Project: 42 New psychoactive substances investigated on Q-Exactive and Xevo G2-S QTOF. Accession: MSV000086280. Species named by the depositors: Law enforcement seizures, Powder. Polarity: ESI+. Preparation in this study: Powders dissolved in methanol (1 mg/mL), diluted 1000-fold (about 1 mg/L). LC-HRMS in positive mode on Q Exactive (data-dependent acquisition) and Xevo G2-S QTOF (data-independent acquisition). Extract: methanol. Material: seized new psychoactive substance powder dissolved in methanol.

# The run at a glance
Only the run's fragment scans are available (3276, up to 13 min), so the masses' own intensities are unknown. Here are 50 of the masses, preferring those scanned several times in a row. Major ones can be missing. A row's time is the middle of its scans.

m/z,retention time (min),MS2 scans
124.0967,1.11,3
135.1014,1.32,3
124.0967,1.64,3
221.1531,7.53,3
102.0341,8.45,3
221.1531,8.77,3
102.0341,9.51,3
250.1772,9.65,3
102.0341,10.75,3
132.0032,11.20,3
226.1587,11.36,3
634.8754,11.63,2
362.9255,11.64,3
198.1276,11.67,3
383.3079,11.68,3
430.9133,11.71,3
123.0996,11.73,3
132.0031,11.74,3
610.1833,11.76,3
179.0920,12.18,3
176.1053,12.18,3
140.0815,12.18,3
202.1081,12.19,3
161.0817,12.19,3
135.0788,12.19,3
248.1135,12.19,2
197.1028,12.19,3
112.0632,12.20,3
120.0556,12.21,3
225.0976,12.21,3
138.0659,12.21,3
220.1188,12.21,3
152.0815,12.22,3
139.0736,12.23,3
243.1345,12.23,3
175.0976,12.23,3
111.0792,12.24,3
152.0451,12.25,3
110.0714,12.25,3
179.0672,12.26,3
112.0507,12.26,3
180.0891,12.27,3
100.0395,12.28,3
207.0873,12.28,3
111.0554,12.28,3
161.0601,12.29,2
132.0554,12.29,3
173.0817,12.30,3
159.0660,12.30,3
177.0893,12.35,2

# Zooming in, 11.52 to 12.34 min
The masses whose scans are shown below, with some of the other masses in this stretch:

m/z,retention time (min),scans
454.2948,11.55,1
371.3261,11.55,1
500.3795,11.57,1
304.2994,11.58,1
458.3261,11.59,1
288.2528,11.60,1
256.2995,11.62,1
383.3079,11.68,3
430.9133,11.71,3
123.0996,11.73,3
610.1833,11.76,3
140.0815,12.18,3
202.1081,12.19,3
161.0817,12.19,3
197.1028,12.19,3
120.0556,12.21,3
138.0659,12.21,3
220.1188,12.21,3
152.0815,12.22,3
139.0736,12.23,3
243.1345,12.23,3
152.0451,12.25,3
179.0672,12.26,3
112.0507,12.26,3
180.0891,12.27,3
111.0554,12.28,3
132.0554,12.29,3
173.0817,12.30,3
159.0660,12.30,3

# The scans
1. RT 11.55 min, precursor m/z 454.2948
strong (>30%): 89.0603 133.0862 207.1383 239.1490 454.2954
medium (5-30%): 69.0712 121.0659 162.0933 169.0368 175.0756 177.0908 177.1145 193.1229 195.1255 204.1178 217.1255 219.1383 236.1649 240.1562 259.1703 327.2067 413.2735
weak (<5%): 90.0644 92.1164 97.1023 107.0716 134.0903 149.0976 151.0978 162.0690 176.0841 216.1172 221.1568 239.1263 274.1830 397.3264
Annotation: Small ions: 89.0603 C4H9O2+, 69.0712 C5H9+. Possible markers: 89.0603 (polyethylene glycol unit).

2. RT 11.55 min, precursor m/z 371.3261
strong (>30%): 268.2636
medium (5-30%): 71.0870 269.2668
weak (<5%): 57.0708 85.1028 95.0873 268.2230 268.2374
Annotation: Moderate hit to Myristamidopropyl betaine, CCCCCCCCCCCCCC(=O)NCCC[N+](C)(C)CC(=O)O; C21H43N2O3 as [M]+. The formula is firmer than the structure. Chain, branch and double-bond positions are not determined.
Peak formulas, by exact mass: 268.2636: C17H34NO+ | 95.0873: C7H11+ | 85.1028: C6H13+ | 71.0870: C5H11+ | 57.0708: C4H9+

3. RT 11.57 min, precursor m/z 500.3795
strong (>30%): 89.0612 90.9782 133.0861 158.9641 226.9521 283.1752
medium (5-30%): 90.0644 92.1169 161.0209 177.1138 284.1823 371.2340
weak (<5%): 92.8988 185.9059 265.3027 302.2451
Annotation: C24H54NO9+; most likely C24H50O9 as [M+NH4]+. No structure assigned. (p = 0.95). Likely class: Organooxygen compounds.
Peak formulas, by exact mass: 283.1752: C12H27O7+ | 177.1138: C8H17O4+ | 133.0861: C6H13O3+ | 89.0612: C4H9O2+

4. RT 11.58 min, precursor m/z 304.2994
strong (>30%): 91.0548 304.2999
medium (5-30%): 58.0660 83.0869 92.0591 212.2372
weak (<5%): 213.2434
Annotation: Benzododecinium, CCCCCCCCCCCC[N+](C)(C)Cc1ccccc1 or a close isomer (C21H38N, [M]+). (p = 0.96). Likely class: Benzene and substituted derivatives.
Peak formulas, by exact mass: 304.2999: C21H38N+ (precursor) | 212.2372: C14H30N+ | 91.0548: C7H7+ | 83.0869: C6H11+ | 58.0660: C3H8N+

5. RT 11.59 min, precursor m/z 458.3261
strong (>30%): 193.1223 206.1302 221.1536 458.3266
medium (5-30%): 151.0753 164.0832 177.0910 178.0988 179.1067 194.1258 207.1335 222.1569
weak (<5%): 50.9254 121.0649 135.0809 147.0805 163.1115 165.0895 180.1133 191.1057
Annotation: Best ion formula, uncertain: C28H44NO4+. (p = 0.74).
Peak formulas, by exact mass: 458.3266: C28H44NO4+ (precursor) | 221.1536: C14H21O2+ | 193.1223: C12H17O2+ | 179.1067: C11H15O2+ | 177.0910: C11H13O2+ | 151.0753: C9H11O2+

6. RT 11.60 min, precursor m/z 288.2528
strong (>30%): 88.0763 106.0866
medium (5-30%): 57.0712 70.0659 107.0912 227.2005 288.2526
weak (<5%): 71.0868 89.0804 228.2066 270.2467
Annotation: Neutral formula C16H33NO3 ([M+H]+); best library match Lauryl diethanolamide, SMILES CCCCCCCCCCCC(=O)N(CCO)CCO. Chain isomers are possible. Belongs to Lipids and lipid-like molecules > Fatty Acyls.
Peak formulas, by exact mass: 288.2526: C16H34NO3+ (precursor) | 227.2005: C14H27O2+ | 106.0866: C4H12NO2+ | 88.0763: C4H10NO+ | 71.0868: C5H11+ | 70.0659: C4H8N+ | 57.0712: C4H9+

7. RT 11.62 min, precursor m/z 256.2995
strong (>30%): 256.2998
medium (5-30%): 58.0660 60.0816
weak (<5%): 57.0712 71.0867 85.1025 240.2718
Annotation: Trimethyltetradecylammonium, CCCCCCCCCCCCCC[N+](C)(C)C or a close isomer (C17H38N, [M]+). (p = 0.93). Likely class: Organonitrogen compounds.
Peak formulas, by exact mass: 256.2998: C17H38N+ (precursor) | 240.2718: C16H34N+ | 85.1025: C6H13+ | 71.0867: C5H11+ | 60.0816: C3H10N+ | 58.0660: C3H8N+ | 57.0712: C4H9+

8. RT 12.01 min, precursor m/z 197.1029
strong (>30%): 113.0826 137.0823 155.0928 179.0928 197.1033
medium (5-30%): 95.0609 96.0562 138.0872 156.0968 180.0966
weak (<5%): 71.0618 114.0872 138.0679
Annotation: C8H13N4O2+; most likely C8H12N4O2 as [M+H]+. No structure assigned. (p = 0.99).
Peak formulas, by exact mass: 197.1033: C8H13N4O2+ (precursor) | 179.0928: C8H11N4O+ | 155.0928: C6H11N4O+ | 137.0823: C6H9N4+ | 113.0826: C4H9N4+ | 96.0562: C4H6N3+ | 95.0609: C5H7N2+ | 71.0618: C3H7N2+

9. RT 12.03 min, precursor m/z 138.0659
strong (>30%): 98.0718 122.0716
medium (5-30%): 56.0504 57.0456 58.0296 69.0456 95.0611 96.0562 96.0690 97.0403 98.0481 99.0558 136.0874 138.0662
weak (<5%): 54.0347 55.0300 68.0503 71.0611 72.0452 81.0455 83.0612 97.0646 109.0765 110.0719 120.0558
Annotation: Best ion formula, uncertain: C6H8N3O+. (p = 0.90).
Peak formulas, by exact mass: 138.0662: C6H8N3O+ (precursor) | 99.0558: C4H7N2O+ | 97.0403: C4H5N2O+ | 96.0562: C4H6N3+ | 95.0611: C5H7N2+ | 81.0455: C4H5N2+ | 69.0456: C3H5N2+ | 68.0503: C4H6N+ | 58.0296: C2H4NO+ | 57.0456: C2H5N2+ | 56.0504: C3H6N+

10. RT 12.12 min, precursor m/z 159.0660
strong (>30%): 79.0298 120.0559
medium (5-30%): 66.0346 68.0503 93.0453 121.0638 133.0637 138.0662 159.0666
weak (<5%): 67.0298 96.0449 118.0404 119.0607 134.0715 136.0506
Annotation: Best ion formula, uncertain: C8H7N4+. Another ion of the same compound would help confirm this. (p = 0.87).
Peak formulas, by exact mass: 159.0666: C8H7N4+ (precursor) | 120.0559: C6H6N3+ | 93.0453: C5H5N2+ | 79.0298: C4H3N2+ | 66.0346: C4H4N+

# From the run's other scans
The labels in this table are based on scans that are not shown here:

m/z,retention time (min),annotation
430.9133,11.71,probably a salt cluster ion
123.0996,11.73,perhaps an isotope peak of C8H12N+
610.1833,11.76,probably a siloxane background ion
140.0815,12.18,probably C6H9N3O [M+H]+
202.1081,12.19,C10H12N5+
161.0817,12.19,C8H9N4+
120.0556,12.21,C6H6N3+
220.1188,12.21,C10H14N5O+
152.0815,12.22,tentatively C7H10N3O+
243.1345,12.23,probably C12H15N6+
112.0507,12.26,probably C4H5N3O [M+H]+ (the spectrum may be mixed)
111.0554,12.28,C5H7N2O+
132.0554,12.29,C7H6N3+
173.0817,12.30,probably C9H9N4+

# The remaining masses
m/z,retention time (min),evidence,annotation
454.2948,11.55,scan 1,unknown
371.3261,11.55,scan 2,"tentatively Myristamidopropyl betaine or an isomer, C21H43N2O3 [M]+, usually a lab contaminant"
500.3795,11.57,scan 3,probably C24H50O9 [M+NH4]+
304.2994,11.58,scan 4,"Benzododecinium or an isomer, C21H38N [M]+, usually a lab contaminant"
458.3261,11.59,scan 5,tentatively C28H44NO4+
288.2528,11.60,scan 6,"putatively Lauryl diethanolamide or an isomer, C16H33NO3 [M+H]+, usually a lab contaminant"
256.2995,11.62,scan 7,"Trimethyltetradecylammonium or an isomer, C17H38N [M]+, usually a lab contaminant"
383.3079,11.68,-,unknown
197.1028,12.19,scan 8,probably C8H12N4O2 [M+H]+
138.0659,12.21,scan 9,tentatively C6H8N3O+
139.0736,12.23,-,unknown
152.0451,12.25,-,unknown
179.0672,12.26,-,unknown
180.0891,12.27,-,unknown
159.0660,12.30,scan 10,tentatively C8H7N4+